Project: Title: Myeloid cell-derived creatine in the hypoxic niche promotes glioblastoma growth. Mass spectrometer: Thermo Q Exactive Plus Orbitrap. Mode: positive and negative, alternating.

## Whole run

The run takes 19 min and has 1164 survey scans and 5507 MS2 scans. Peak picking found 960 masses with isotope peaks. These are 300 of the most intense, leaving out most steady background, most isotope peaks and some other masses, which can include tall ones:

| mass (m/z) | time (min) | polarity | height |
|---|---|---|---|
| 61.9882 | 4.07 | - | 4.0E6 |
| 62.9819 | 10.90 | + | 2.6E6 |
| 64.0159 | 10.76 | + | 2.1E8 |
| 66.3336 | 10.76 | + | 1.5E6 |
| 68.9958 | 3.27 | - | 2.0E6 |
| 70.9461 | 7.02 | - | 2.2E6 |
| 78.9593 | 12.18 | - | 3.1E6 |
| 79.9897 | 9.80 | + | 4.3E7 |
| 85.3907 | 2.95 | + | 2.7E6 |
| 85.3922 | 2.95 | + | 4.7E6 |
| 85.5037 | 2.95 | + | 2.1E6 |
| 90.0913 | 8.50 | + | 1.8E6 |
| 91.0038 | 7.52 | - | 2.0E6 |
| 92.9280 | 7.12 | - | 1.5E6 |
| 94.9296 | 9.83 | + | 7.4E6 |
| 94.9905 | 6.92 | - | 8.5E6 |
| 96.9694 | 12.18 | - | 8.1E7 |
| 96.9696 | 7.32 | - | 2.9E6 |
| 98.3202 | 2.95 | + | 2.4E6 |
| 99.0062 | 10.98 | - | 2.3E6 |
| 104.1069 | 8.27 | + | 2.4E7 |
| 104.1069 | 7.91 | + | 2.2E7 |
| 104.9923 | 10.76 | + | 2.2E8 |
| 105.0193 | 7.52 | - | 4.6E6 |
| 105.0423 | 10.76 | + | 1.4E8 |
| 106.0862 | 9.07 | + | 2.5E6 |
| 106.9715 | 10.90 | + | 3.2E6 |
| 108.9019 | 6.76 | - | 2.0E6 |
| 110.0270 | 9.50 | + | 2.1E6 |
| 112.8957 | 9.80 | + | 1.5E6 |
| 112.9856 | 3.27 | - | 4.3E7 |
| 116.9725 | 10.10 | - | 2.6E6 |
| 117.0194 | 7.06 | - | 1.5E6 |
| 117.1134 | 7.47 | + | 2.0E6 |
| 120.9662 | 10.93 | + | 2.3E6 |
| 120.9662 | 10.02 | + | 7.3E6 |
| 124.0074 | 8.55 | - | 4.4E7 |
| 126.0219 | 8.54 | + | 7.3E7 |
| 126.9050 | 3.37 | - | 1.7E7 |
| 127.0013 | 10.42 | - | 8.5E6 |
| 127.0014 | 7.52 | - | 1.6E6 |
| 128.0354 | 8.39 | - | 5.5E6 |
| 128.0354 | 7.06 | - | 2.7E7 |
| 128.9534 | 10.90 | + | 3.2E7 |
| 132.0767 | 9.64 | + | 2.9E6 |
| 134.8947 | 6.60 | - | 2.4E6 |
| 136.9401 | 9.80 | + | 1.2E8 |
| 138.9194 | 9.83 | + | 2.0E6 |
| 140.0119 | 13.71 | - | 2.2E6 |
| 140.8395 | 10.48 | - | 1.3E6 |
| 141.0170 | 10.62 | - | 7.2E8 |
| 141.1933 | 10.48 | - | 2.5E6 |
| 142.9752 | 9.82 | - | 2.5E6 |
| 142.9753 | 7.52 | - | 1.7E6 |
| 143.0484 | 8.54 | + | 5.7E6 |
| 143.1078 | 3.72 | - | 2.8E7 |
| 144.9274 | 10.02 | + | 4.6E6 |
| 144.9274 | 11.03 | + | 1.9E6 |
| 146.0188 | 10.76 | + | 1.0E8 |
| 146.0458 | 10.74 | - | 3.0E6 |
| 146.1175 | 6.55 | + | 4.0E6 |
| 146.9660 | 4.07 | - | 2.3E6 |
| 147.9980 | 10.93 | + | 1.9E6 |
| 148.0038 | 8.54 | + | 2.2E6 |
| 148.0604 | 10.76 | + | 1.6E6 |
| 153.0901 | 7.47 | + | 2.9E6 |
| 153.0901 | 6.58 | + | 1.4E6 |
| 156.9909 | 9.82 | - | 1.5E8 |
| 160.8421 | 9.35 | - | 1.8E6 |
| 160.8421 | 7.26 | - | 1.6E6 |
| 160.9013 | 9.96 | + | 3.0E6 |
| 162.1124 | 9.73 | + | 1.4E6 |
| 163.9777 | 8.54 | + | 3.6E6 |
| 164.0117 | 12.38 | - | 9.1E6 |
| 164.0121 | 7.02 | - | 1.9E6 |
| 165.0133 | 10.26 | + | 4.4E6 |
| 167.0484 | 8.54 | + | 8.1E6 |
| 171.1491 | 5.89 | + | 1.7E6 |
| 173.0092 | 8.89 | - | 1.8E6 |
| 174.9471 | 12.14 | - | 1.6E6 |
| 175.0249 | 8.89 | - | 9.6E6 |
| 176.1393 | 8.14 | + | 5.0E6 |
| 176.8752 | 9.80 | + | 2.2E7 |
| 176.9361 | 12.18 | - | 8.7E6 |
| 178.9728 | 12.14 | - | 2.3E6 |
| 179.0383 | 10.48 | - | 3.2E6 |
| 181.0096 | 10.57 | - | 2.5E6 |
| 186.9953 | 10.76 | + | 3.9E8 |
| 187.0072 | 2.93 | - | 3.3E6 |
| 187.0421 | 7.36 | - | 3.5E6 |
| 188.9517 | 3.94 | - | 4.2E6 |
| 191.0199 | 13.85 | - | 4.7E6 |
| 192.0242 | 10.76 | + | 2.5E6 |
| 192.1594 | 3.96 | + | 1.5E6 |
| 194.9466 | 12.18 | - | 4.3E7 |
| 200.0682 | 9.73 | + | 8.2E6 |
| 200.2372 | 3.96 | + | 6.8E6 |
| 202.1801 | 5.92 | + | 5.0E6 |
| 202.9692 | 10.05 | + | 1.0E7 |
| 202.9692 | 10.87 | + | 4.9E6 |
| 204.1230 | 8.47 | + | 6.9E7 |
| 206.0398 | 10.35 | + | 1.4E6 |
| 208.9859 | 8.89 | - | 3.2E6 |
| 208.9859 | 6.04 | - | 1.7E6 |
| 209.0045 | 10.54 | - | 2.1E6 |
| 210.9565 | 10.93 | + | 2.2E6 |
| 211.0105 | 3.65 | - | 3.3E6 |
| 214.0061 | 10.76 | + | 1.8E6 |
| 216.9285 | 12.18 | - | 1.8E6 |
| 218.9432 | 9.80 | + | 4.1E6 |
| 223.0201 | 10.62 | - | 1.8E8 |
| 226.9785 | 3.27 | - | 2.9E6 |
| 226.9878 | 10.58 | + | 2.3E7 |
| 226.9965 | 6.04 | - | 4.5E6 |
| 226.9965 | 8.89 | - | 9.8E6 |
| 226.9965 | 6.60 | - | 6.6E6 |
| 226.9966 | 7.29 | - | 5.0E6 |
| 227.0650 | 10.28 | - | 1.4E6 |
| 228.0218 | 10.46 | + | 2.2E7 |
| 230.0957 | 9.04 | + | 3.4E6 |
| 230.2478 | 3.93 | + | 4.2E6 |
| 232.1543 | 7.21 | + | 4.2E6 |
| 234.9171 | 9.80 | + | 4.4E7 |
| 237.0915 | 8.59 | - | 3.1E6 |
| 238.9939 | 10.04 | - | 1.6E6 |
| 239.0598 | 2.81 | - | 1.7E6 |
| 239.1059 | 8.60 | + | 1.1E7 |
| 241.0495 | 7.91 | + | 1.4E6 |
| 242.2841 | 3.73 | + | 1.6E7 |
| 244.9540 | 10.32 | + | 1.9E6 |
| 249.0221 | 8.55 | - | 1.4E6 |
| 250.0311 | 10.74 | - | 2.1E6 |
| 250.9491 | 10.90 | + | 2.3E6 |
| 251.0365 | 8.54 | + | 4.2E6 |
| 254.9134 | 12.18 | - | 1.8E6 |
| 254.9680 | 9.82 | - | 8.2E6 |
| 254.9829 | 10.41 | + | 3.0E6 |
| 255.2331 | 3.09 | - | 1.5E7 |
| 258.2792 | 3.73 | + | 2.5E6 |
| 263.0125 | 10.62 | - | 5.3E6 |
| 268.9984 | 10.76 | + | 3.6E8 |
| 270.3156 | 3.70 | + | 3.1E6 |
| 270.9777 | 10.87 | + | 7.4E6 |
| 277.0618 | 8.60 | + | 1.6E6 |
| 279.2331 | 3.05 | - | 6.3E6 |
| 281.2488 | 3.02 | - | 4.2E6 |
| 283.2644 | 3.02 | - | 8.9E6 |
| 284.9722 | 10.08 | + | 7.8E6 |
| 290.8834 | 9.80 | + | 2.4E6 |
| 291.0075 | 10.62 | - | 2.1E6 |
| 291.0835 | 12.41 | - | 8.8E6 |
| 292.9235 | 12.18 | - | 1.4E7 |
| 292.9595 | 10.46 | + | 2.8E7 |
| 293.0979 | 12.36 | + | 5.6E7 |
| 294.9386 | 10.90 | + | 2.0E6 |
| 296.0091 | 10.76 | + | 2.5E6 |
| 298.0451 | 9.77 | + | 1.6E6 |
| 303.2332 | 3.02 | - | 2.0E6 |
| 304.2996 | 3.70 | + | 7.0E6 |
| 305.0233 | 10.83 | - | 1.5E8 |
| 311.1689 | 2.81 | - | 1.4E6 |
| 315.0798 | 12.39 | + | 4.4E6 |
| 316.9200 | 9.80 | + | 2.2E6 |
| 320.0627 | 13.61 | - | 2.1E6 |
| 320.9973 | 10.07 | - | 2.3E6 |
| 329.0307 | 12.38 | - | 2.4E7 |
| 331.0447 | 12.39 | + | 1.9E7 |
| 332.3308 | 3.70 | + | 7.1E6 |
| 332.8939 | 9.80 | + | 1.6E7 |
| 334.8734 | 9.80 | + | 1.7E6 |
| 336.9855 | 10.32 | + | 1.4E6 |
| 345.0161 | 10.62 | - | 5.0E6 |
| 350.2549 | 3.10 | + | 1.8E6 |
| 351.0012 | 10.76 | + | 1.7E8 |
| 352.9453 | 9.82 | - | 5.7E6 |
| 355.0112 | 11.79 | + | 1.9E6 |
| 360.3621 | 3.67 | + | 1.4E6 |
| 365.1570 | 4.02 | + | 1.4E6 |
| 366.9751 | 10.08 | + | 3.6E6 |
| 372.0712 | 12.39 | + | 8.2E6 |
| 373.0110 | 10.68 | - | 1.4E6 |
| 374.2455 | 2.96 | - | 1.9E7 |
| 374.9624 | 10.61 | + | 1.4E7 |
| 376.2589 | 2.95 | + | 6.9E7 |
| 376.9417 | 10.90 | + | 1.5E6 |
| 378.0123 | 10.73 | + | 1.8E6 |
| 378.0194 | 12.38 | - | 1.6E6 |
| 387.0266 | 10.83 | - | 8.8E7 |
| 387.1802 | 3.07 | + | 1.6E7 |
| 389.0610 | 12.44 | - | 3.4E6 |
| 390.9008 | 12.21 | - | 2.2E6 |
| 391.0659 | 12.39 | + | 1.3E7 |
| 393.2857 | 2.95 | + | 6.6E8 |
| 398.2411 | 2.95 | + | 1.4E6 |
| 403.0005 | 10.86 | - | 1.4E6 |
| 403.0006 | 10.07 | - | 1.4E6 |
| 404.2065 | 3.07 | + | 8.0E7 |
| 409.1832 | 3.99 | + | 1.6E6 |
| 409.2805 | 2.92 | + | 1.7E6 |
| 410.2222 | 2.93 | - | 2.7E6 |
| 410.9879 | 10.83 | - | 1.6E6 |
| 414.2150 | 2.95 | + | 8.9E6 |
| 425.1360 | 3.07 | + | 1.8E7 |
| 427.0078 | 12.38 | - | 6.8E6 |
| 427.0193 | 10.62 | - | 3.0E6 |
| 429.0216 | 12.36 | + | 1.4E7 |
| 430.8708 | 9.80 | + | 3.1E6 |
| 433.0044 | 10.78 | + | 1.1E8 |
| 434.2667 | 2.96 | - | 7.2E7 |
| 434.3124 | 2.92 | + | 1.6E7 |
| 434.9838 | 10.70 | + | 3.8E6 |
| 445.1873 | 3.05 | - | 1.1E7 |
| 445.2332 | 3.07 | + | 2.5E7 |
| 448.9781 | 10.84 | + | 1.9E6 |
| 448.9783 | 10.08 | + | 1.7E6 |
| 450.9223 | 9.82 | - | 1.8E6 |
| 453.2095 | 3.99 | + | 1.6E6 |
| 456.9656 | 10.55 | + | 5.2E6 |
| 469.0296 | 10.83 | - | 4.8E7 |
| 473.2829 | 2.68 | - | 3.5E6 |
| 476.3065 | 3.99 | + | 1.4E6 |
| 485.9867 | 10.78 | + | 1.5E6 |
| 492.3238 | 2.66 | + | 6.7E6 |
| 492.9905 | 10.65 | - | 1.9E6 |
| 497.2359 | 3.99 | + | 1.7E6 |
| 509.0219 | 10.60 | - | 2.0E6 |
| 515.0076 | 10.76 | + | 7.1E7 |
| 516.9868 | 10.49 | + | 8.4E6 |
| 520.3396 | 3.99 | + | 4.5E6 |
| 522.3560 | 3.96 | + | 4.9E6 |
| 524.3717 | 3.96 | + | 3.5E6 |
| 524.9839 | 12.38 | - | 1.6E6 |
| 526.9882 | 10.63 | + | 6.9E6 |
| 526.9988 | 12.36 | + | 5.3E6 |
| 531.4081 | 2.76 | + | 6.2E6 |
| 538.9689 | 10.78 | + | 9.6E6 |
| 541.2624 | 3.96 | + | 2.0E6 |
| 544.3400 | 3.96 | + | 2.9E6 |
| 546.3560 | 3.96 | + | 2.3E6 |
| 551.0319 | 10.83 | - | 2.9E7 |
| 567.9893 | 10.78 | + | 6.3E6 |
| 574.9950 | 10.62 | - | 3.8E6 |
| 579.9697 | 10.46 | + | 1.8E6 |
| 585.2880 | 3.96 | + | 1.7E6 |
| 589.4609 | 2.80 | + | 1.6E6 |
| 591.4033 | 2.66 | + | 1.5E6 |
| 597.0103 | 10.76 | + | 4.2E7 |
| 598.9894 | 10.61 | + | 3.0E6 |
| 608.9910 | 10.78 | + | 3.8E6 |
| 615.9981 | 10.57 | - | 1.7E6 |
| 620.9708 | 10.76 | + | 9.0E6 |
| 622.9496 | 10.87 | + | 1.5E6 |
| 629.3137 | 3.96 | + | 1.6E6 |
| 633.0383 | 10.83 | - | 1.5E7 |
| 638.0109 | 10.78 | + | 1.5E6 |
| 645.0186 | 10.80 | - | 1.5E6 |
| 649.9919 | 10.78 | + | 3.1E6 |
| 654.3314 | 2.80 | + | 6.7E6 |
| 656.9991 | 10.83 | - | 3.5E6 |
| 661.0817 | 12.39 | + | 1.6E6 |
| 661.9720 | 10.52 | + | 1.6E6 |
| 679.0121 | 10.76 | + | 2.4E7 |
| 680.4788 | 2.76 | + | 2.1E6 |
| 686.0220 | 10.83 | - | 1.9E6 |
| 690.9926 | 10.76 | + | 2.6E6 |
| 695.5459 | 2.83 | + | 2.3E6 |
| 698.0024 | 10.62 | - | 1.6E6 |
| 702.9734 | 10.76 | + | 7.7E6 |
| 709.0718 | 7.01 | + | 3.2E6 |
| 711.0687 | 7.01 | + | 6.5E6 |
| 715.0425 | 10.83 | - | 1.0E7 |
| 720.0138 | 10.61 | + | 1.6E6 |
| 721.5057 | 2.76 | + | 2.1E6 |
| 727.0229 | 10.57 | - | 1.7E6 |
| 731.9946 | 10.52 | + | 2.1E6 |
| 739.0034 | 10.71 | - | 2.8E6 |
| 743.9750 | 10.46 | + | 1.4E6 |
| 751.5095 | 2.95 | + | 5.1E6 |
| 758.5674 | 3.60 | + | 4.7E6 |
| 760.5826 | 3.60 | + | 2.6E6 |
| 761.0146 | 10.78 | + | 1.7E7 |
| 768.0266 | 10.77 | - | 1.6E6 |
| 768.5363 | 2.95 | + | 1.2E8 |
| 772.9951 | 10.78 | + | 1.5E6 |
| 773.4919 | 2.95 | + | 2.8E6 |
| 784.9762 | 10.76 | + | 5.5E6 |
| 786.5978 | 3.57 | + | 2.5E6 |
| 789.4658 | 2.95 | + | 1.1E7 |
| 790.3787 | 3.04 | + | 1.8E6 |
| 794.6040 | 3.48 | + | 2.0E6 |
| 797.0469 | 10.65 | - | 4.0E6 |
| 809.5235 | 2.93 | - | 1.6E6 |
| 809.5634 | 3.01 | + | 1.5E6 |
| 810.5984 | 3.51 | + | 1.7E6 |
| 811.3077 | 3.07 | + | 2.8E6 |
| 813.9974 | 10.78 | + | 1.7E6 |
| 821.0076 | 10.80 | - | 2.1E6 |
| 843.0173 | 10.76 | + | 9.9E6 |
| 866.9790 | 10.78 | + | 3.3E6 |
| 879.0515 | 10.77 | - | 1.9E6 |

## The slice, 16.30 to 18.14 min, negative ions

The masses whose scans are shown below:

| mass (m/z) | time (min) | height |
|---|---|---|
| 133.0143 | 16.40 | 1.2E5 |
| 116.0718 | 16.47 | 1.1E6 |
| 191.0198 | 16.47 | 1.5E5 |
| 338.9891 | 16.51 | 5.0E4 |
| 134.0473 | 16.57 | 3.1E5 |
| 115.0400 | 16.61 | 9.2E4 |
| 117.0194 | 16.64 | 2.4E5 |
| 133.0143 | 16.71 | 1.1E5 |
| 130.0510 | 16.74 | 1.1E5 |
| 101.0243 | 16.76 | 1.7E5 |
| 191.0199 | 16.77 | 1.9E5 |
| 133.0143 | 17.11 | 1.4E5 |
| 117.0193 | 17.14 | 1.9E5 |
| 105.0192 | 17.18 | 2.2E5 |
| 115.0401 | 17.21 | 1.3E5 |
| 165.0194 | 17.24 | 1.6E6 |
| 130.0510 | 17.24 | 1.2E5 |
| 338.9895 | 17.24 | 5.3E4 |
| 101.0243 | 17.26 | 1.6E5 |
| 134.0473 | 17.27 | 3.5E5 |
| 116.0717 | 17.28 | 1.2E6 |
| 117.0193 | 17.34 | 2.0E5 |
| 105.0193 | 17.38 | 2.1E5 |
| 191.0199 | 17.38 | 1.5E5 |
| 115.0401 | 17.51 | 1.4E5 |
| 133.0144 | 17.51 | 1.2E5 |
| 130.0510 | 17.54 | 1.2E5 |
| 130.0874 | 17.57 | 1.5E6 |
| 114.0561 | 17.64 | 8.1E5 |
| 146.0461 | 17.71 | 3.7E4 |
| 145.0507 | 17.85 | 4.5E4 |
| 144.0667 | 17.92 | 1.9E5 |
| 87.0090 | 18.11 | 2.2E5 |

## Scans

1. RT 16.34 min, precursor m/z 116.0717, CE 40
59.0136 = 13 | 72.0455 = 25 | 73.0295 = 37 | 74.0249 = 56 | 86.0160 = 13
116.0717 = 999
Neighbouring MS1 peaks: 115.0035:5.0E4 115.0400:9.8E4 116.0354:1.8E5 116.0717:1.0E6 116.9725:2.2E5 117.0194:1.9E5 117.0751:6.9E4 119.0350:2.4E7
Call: The ion is C5H10NO2-.
Peak assignments: m/z 116.0717 C5H10NO2- precursor | m/z 74.0249 C2H4NO2- (C3H6 lost) | m/z 73.0295 C3H5O2- (C2H5N lost) | m/z 72.0455 C3H6NO- (C2H4O lost) | m/z 59.0136 C2H3O2- (C3H7N lost)

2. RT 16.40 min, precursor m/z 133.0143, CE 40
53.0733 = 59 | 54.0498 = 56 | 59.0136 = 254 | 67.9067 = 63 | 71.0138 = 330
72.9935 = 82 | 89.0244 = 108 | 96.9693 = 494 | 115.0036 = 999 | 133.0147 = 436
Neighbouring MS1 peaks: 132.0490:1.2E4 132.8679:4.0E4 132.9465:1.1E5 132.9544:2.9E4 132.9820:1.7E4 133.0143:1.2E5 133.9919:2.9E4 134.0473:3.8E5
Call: The ion is C4H5O5-.
Peak assignments: m/z 133.0147 C4H5O5- precursor | m/z 115.0036 C4H3O4- (H2O lost) | m/z 89.0244 C3H5O3- (CO2 lost) | m/z 72.9935 C2HO3- (C2H4O2 lost) | m/z 71.0138 C3H3O2- (CH2O3 lost) | m/z 59.0136 C2H3O2- (C2H2O3 lost)

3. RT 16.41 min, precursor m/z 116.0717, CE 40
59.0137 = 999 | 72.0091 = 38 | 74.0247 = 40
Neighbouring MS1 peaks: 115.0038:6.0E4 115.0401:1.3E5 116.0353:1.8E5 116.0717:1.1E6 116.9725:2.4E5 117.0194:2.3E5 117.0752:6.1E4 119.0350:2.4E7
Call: The ion is C5H10NO2-.
Peak assignments: m/z 74.0247 C2H4NO2- (C3H6 lost) | m/z 59.0137 C2H3O2- (C3H7N lost)

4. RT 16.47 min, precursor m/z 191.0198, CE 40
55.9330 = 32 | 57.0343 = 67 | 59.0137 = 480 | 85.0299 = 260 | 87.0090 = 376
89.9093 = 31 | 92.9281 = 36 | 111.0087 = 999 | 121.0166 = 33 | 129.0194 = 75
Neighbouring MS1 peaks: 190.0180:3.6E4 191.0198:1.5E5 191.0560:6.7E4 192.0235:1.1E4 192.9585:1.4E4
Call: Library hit: Citric acid; C6H8O7; [M-H]-; O=C(O)CC(O)(CC(=O)O)C(=O)O.
Peak assignments: m/z 129.0194 C5H5O4- (CH2O3 lost) | m/z 111.0087 C5H3O3- (CH4O4 lost) | m/z 87.0090 C3H3O3- | m/z 85.0299 C4H5O2- | m/z 59.0137 C2H3O2- acetate or sugar cross-ring ion | m/z 57.0343 C3H5O-

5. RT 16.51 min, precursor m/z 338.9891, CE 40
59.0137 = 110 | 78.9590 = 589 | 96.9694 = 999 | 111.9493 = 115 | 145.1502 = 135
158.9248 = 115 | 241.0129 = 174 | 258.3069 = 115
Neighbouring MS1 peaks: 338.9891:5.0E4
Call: Likely formula C6H14O12P2 ([M-H]-, ion C6H13O12P2-).
Peak assignments: m/z 96.9694 H2O4P- | m/z 78.9590 O3P- | m/z 59.0137 C2H3O2-

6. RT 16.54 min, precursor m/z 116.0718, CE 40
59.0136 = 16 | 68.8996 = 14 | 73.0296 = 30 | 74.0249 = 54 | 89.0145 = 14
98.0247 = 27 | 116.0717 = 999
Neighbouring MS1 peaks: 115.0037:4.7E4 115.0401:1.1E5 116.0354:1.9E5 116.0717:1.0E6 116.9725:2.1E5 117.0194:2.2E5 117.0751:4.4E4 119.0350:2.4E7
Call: The ion is C5H10NO2-. Likely class: Carboxylic acids and derivatives.
Peak assignments: m/z 116.0717 C5H10NO2- precursor | m/z 74.0249 C2H4NO2- (C3H6 lost) | m/z 73.0296 C3H5O2- (C2H5N lost) | m/z 59.0136 C2H3O2- (C3H7N lost)

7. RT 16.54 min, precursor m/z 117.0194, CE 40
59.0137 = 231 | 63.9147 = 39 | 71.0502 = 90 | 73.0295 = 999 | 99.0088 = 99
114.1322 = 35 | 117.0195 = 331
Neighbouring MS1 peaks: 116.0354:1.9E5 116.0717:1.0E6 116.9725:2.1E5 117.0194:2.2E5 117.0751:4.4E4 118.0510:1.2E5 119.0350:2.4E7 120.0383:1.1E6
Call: The ion is C4H5O4-.
Peak assignments: m/z 117.0195 C4H5O4- precursor | m/z 99.0088 C4H3O3- (H2O lost) | m/z 73.0295 C3H5O2- (CO2 lost) | m/z 59.0137 C2H3O2- (C2H2O2 lost)

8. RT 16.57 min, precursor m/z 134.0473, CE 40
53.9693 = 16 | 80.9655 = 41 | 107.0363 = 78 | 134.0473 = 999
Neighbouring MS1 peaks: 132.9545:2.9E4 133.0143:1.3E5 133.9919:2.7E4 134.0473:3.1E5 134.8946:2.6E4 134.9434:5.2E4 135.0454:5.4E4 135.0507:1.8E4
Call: The ion is C5H4N5-.
Peak assignments: m/z 134.0473 C5H4N5- precursor | m/z 107.0363 C4H3N4- (HCN lost)

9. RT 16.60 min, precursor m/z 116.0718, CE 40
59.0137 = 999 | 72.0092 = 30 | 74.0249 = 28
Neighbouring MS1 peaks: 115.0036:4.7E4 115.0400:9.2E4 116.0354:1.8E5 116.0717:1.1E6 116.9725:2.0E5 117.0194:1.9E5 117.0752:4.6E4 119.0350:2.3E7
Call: The ion is C5H10NO2-.
Peak assignments: m/z 59.0137 C2H3O2- (C3H7N lost)

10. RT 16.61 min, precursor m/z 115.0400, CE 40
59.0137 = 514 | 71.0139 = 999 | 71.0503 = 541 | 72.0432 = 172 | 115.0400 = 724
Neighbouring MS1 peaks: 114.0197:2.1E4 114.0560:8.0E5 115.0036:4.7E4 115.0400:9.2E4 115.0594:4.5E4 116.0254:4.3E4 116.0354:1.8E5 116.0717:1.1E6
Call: Likely formula C5H8O3 ([M-H]-, ion C5H7O3-).
Peak assignments: m/z 115.0400 C5H7O3- precursor | m/z 71.0503 C4H7O- (CO2 lost) | m/z 71.0139 C3H3O2- (C2H4O lost) | m/z 59.0137 C2H3O2- (C3H4O lost)
Candidates for C5H8O3 [M-H]-, with the chance of each: 0.22 5-oxopentanoate, O=CCCCC(=O)O | 0.78 not listed

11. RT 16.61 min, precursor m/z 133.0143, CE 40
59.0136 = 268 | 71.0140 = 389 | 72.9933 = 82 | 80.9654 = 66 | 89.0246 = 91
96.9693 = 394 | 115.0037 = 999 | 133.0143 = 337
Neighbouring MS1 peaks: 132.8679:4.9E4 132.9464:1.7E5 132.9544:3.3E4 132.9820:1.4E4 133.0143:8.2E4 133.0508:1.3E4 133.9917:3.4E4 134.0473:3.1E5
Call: The ion is C4H5O5-.
Peak assignments: m/z 133.0143 C4H5O5- precursor | m/z 115.0037 C4H3O4- (H2O lost) | m/z 89.0246 C3H5O3- (CO2 lost) | m/z 72.9933 C2HO3- (C2H4O2 lost) | m/z 71.0140 C3H3O2- (CH2O3 lost) | m/z 59.0136 C2H3O2- (C2H2O3 lost)

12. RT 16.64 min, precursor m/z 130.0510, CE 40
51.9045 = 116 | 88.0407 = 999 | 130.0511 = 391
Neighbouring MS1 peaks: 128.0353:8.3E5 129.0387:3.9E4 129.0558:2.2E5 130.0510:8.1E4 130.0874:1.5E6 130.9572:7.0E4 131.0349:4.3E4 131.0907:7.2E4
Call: The ion is C5H8NO3-.
Peak assignments: m/z 130.0511 C5H8NO3- precursor | m/z 88.0407 C3H6NO2- (C2H2O lost)

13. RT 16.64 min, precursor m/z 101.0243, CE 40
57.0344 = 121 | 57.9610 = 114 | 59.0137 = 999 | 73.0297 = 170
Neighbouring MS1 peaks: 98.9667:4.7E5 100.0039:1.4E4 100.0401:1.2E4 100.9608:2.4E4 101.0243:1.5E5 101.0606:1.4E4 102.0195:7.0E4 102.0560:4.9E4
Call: Likely formula C4H6O3 ([M-H]-, ion C4H5O3-).
Peak assignments: m/z 73.0297 C3H5O2- (CO lost) | m/z 59.0137 C2H3O2- (C2H2O lost) | m/z 57.0344 C3H5O- (CO2 lost)
Candidates for C4H6O3 [M-H]-, with the chance of each: 0.20 Acetic anhydride, CC(=O)OC(C)=O | 0.17 3,4-dihydroxybut-3-en-2-one, CC(=O)C(O)=CO | 0.04 Methyl pyruvate, COC(=O)C(C)=O | 0.59 not listed

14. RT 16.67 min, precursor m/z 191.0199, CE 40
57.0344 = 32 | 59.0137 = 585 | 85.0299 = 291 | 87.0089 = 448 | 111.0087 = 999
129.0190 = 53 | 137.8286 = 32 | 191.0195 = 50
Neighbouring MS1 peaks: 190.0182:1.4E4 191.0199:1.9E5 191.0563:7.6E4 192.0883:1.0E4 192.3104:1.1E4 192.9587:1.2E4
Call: Neutral formula C6H8O7 ([M-H]-); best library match Citric acid, SMILES O=C(O)CC(O)(CC(=O)O)C(=O)O. Stereochemistry is not determined.
Peak assignments: m/z 191.0195 C6H7O7- precursor | m/z 129.0190 C5H5O4- (CH2O3 lost) | m/z 111.0087 C5H3O3- (CH4O4 lost) | m/z 87.0089 C3H3O3- | m/z 85.0299 C4H5O2- | m/z 59.0137 C2H3O2- acetate or sugar cross-ring ion | m/z 57.0344 C3H5O-

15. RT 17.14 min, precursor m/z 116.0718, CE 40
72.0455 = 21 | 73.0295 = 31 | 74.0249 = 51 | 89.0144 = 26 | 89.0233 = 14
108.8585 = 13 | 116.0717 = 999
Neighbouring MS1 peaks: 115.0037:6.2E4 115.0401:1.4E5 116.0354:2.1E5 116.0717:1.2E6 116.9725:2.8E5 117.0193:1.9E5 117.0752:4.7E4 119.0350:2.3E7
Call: The ion is C5H10NO2-. Likely class: Carboxylic acids and derivatives.
Peak assignments: m/z 116.0717 C5H10NO2- precursor | m/z 74.0249 C2H4NO2- (C3H6 lost) | m/z 73.0295 C3H5O2- (C2H5N lost) | m/z 72.0455 C3H6NO- (C2H4O lost)

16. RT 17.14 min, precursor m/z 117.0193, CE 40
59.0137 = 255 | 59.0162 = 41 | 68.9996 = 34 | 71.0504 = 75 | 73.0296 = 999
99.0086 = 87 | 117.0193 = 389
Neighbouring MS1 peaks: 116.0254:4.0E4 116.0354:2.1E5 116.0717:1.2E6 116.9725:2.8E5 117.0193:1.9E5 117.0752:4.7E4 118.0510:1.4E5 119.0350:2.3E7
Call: The ion is C4H5O4-.
Peak assignments: m/z 117.0193 C4H5O4- precursor | m/z 99.0086 C4H3O3- (H2O lost) | m/z 73.0296 C3H5O2- (CO2 lost) | m/z 59.0137 C2H3O2- (C2H2O2 lost)

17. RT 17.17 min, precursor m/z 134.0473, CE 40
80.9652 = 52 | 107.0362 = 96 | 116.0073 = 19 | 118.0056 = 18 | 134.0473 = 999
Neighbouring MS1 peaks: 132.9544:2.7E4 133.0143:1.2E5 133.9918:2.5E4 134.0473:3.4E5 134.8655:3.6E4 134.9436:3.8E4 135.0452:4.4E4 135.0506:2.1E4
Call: The ion is C5H4N5-.
Peak assignments: m/z 134.0473 C5H4N5- precursor | m/z 107.0362 C4H3N4- (HCN lost)

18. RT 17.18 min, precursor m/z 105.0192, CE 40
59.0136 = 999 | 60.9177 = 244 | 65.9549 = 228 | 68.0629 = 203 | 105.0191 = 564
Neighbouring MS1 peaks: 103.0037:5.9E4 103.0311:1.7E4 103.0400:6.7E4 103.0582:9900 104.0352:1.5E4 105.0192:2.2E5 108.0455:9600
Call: The ion is C3H5O4-.
Peak assignments: m/z 105.0191 C3H5O4- precursor | m/z 59.0136 C2H3O2- (CH2O2 lost)

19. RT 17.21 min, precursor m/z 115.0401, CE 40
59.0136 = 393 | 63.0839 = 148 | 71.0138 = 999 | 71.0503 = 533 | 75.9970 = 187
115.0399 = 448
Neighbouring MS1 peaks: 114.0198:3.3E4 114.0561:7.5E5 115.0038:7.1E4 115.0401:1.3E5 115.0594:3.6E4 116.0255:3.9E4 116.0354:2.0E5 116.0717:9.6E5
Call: Likely formula C5H8O3 ([M-H]-, ion C5H7O3-).
Peak assignments: m/z 115.0399 C5H7O3- precursor | m/z 71.0503 C4H7O- (CO2 lost) | m/z 71.0138 C3H3O2- (C2H4O lost) | m/z 59.0136 C2H3O2- (C3H4O lost)
Candidates for C5H8O3 [M-H]-, with the chance of each: 0.15 5-oxopentanoate, O=CCCCC(=O)O | 0.12 4-methyloxetane-2-carboxylic acid, CC1CC(C(=O)O)O1 | 0.05 4-(1-hydroxyethyl)oxetan-2-one, CC(O)C1CC(=O)O1 | 0.68 not listed

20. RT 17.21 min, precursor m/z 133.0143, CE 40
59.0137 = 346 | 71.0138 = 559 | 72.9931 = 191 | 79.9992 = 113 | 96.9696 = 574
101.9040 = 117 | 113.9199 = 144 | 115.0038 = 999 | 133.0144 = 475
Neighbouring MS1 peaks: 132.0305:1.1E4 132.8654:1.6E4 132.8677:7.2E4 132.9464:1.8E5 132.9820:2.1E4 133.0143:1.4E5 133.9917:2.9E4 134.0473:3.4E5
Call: The ion is C4H5O5-.
Peak assignments: m/z 133.0144 C4H5O5- precursor | m/z 115.0038 C4H3O4- (H2O lost) | m/z 72.9931 C2HO3- (C2H4O2 lost) | m/z 71.0138 C3H3O2- (CH2O3 lost) | m/z 59.0137 C2H3O2- (C2H2O3 lost)

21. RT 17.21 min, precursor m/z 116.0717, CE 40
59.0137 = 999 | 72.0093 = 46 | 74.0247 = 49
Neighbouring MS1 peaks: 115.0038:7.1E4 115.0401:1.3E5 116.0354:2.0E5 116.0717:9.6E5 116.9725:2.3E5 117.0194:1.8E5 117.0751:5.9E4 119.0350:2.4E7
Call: The ion is C5H10NO2-.
Peak assignments: m/z 74.0247 C2H4NO2- (C3H6 lost) | m/z 72.0093 C2H2NO2- (C3H8 lost) | m/z 59.0137 C2H3O2- (C3H7N lost)

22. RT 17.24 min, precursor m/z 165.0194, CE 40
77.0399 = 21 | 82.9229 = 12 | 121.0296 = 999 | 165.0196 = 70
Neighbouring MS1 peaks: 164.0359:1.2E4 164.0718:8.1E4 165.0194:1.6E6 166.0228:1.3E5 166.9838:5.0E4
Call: Likely formula C8H6O4 ([M-H]-, ion C8H5O4-).
Peak assignments: m/z 165.0196 C8H5O4- precursor | m/z 121.0296 C7H5O2- (CO2 lost)

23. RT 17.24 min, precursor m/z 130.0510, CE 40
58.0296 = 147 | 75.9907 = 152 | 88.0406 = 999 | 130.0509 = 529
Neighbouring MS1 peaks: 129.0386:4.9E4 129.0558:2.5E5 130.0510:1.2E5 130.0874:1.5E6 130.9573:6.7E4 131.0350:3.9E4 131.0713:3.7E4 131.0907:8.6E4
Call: The ion is C5H8NO3-.
Peak assignments: m/z 130.0509 C5H8NO3- precursor | m/z 88.0406 C3H6NO2- (C2H2O lost) | m/z 58.0296 C2H4NO- (C3H4O2 lost)

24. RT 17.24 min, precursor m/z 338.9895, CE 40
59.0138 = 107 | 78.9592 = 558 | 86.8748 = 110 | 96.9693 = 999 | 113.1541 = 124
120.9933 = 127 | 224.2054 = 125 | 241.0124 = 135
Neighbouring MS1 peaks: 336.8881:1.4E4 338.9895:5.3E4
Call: Likely formula C6H14O12P2 ([M-H]-, ion C6H13O12P2-).
Peak assignments: m/z 241.0124 C6H10O8P- (H3PO4 lost) | m/z 96.9693 H2O4P- | m/z 78.9592 O3P- | m/z 59.0138 C2H3O2-

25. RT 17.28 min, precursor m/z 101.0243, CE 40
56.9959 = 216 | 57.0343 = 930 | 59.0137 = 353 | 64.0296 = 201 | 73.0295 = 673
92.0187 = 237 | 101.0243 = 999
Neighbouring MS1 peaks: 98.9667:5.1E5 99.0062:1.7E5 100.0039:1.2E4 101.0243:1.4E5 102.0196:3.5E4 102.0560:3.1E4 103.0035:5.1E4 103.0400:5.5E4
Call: Likely formula C4H6O3 ([M-H]-, ion C4H5O3-).
Peak assignments: m/z 101.0243 C4H5O3- precursor | m/z 73.0295 C3H5O2- (CO lost) | m/z 59.0137 C2H3O2- (C2H2O lost) | m/z 57.0343 C3H5O- (CO2 lost)

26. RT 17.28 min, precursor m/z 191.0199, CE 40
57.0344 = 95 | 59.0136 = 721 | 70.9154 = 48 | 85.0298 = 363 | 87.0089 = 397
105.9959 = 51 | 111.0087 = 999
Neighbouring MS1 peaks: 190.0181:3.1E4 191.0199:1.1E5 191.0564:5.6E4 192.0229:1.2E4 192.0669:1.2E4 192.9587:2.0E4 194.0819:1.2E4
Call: Tentative: Citric acid (C6H8O7, [M-H]-), O=C(O)CC(O)(CC(=O)O)C(=O)O, or a close isomer.
Peak assignments: m/z 111.0087 C5H3O3- (CH4O4 lost) | m/z 87.0089 C3H3O3- | m/z 85.0298 C4H5O2- | m/z 59.0136 C2H3O2- | m/z 57.0344 C3H5O-

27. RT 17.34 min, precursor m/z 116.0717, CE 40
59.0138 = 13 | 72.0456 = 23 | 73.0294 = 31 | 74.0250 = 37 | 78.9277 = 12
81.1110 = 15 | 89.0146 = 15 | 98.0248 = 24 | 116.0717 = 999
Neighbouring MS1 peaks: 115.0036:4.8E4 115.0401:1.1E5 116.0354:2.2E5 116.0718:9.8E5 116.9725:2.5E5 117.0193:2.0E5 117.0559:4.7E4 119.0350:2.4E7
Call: The ion is C5H10NO2-.
Peak assignments: m/z 116.0717 C5H10NO2- precursor | m/z 74.0250 C2H4NO2- (C3H6 lost) | m/z 73.0294 C3H5O2- (C2H5N lost) | m/z 72.0456 C3H6NO- (C2H4O lost) | m/z 59.0138 C2H3O2- (C3H7N lost)

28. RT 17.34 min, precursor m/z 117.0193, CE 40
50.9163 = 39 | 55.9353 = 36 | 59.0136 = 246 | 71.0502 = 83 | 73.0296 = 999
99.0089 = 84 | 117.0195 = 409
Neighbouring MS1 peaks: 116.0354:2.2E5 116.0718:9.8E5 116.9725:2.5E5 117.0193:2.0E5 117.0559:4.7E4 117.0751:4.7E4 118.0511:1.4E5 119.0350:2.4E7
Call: The ion is C4H5O4-.
Peak assignments: m/z 117.0195 C4H5O4- precursor | m/z 99.0089 C4H3O3- (H2O lost) | m/z 73.0296 C3H5O2- (CO2 lost) | m/z 59.0136 C2H3O2- (C2H2O2 lost)

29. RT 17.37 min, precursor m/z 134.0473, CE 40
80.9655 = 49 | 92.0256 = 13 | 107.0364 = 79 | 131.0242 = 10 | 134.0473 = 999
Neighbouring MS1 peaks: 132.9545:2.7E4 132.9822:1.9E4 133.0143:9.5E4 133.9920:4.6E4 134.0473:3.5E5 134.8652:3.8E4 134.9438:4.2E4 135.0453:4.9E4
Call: The ion is C5H4N5-.
Peak assignments: m/z 134.0473 C5H4N5- precursor | m/z 107.0364 C4H3N4- (HCN lost) | m/z 92.0256 C4H2N3- (CH2N2 lost)

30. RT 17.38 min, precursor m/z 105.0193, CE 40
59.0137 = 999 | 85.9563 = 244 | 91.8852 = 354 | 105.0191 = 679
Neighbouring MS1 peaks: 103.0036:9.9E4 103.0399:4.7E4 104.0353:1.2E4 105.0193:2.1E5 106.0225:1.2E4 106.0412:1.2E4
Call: The ion is C3H5O4-.
Peak assignments: m/z 105.0191 C3H5O4- precursor | m/z 59.0137 C2H3O2- (CH2O2 lost)

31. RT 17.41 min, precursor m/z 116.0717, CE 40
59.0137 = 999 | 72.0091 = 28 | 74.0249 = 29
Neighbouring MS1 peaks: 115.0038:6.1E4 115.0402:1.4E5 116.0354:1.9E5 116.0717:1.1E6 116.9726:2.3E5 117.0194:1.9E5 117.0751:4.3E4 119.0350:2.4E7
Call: The ion is C5H10NO2-.
Peak assignments: m/z 59.0137 C2H3O2- (C3H7N lost)

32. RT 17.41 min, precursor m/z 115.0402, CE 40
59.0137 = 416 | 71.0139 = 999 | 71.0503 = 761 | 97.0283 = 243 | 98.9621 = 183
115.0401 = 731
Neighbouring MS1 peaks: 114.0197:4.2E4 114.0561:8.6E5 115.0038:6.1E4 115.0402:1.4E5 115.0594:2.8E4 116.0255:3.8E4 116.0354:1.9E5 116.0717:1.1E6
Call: Likely formula C5H8O3 ([M-H]-, ion C5H7O3-).
Peak assignments: m/z 115.0401 C5H7O3- precursor | m/z 71.0503 C4H7O- (CO2 lost) | m/z 71.0139 C3H3O2- (C2H4O lost) | m/z 59.0137 C2H3O2- (C3H4O lost)
Candidates for C5H8O3 [M-H]-, with the chance of each: 0.22 5-oxopentanoate, O=CCCCC(=O)O | 0.78 not listed

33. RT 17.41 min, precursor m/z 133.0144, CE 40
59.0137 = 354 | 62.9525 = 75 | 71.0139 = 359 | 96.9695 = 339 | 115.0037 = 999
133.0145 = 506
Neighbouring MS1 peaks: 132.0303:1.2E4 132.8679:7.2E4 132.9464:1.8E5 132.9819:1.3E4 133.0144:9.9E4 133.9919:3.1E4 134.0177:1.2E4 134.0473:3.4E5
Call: The ion is C4H5O5-.
Peak assignments: m/z 133.0145 C4H5O5- precursor | m/z 115.0037 C4H3O4- (H2O lost) | m/z 71.0139 C3H3O2- (CH2O3 lost) | m/z 59.0137 C2H3O2- (C2H2O3 lost)

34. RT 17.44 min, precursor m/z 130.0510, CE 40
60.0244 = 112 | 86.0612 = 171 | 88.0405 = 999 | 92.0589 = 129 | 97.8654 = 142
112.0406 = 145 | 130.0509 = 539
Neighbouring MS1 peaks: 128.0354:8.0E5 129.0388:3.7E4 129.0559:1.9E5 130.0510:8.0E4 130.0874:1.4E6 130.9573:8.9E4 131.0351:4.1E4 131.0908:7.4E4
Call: The ion is C5H8NO3-.
Peak assignments: m/z 130.0509 C5H8NO3- precursor | m/z 112.0406 C5H6NO2- (H2O lost) | m/z 88.0405 C3H6NO2- (C2H2O lost) | m/z 86.0612 C4H8NO- (CO2 lost)

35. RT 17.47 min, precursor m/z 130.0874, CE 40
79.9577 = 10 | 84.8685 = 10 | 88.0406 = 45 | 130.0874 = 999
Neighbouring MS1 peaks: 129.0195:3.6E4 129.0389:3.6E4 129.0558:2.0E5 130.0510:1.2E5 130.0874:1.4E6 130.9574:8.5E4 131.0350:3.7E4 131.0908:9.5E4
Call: The ion is C6H12NO2-.
Peak assignments: m/z 130.0874 C6H12NO2- precursor | m/z 88.0406 C3H6NO2- (C3H6 lost)

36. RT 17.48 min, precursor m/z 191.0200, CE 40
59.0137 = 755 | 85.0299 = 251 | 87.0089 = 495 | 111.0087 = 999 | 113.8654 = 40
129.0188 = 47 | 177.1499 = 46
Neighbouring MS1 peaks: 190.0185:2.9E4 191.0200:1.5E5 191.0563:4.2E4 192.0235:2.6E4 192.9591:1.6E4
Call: [M-H]- of C6H8O7. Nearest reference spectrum Citric acid, O=C(O)CC(O)(CC(=O)O)C(=O)O; the fit is partial, so an isomer is as likely.
Peak assignments: m/z 129.0188 C5H5O4- (CH2O3 lost) | m/z 111.0087 C5H3O3- (CH4O4 lost) | m/z 87.0089 C3H3O3- | m/z 85.0299 C4H5O2- | m/z 59.0137 C2H3O2-

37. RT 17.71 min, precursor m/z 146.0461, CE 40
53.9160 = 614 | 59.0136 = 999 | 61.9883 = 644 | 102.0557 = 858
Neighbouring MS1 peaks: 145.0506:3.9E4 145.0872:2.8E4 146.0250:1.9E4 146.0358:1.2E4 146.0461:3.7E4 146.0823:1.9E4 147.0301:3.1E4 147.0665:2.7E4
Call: The ion is C5H8NO4-.
Peak assignments: m/z 102.0557 C4H8NO2- (CO2 lost) | m/z 59.0136 C2H3O2- (C3H5NO2 lost)

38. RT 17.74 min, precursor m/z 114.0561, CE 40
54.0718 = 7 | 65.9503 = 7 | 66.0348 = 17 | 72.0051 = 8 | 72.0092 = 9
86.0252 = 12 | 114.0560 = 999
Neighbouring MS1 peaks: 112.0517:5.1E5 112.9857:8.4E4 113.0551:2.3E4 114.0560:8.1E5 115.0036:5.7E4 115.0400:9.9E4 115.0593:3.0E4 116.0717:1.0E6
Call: Likely formula C5H9NO2 ([M-H]-, ion C5H8NO2-).
Peak assignments: m/z 114.0560 C5H8NO2- precursor | m/z 86.0252 C3H4NO2- (C2H4 lost) | m/z 72.0092 C2H2NO2- (C3H6 lost) | m/z 66.0348 C4H4N- (CH4O2 lost)
Candidates for C5H9NO2 [M-H]-, with the chance of each: 0.13 norcoronamic acid, CC1CC1(N)C(=O)O | 0.04 Pleurocybellaziridin, CC1(C)NC1C(=O)O | 0.04 N-Allylglycine, C=CCNCC(=O)O | 0.79 not listed

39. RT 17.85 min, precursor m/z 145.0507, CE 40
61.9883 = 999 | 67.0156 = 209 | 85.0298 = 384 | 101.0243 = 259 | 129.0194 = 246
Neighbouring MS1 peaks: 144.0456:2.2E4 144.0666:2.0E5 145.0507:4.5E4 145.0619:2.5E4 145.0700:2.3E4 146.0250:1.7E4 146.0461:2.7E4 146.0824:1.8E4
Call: The ion is C6H9O4-. Some main peaks are unassigned, so the spectrum may be mixed. The spectrum may be mixed.

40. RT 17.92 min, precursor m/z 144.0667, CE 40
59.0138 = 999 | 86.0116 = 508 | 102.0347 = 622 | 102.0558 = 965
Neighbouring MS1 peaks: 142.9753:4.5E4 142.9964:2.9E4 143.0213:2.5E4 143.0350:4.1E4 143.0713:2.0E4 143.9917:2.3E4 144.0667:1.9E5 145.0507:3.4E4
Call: Likely formula C6H11NO3 ([M-H]-, ion C6H10NO3-).
Peak assignments: m/z 102.0558 C4H8NO2- (C2H2O lost) | m/z 59.0138 C2H3O2- (C4H7NO lost)

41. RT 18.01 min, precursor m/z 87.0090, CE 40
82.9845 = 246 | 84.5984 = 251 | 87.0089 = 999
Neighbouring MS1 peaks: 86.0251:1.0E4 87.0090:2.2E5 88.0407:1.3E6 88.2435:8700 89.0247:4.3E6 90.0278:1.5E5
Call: Ion formula probably C3H3O3-. This scan alone may not settle the call.

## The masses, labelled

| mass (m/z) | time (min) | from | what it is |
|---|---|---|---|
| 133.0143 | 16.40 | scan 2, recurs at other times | C4H5O5- (perhaps background, or a peak's tail) |
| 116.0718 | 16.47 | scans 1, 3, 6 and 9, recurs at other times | C5H10NO2- (perhaps background, or a peak's tail) |
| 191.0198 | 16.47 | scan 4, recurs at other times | putatively Citric acid, C6H8O7 [M-H]- (perhaps background, or a peak's tail) |
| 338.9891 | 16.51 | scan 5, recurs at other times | probably C6H14O12P2 [M-H]- (perhaps background, or a peak's tail) |
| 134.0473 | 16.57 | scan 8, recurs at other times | C5H4N5- (perhaps background, or a peak's tail) |
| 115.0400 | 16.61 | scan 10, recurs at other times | probably C5H8O3 [M-H]- (perhaps background, or a peak's tail) |
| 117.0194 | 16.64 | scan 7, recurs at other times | C4H5O4- (perhaps background, or a peak's tail) |
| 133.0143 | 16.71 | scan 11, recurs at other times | C4H5O5- (perhaps background, or a peak's tail) |
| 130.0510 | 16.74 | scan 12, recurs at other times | C5H8NO3- (perhaps background, or a peak's tail) |
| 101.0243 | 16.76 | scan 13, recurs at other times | probably C4H6O3 [M-H]- (perhaps background, or a peak's tail) |
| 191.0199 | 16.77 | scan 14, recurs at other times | putatively Citric acid, C6H8O7 [M-H]- (perhaps background, or a peak's tail) |
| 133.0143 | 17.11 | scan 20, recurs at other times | C4H5O5- (perhaps background, or a peak's tail) |
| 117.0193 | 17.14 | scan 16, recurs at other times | C4H5O4- (perhaps background, or a peak's tail) |
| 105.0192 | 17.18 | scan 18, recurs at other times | C3H5O4- (perhaps background, or a peak's tail) |
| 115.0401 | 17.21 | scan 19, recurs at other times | probably C5H8O3 [M-H]- (perhaps background, or a peak's tail) |
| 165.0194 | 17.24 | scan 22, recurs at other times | probably C8H6O4 [M-H]- (perhaps background, or a peak's tail) |
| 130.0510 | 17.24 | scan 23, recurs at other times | C5H8NO3- (perhaps background, or a peak's tail) |
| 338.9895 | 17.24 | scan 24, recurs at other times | probably C6H14O12P2 [M-H]- (perhaps background, or a peak's tail) |
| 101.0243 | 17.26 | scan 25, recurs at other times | probably C4H6O3 [M-H]- (perhaps background, or a peak's tail) |
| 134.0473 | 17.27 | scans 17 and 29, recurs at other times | C5H4N5- (perhaps background, or a peak's tail) |
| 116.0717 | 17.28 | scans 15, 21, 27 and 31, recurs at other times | C5H10NO2- (perhaps background, or a peak's tail) |
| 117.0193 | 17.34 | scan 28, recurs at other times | C4H5O4- (perhaps background, or a peak's tail) |
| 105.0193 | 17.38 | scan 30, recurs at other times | C3H5O4- (perhaps background, or a peak's tail) |
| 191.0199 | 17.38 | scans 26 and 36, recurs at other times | tentatively Citric acid or an isomer, C6H8O7 [M-H]- (perhaps background, or a peak's tail) |
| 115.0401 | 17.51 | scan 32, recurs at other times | probably C5H8O3 [M-H]- (perhaps background, or a peak's tail) |
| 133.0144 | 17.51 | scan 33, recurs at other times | C4H5O5- (perhaps background, or a peak's tail) |
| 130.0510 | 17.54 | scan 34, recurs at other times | C5H8NO3- (perhaps background, or a peak's tail) |
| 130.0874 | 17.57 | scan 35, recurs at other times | C6H12NO2- (perhaps background, or a peak's tail) |
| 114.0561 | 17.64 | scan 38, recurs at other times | probably C5H9NO2 [M-H]- (perhaps background, or a peak's tail) |
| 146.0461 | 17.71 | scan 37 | C5H8NO4- |
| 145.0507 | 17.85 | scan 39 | probably C6H9O4- (the spectrum may be mixed) |
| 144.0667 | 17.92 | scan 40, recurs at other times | probably C6H11NO3 [M-H]- (perhaps background, or a peak's tail) |
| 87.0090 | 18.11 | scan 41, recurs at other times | tentatively C3H3O3- (perhaps background, or a peak's tail) |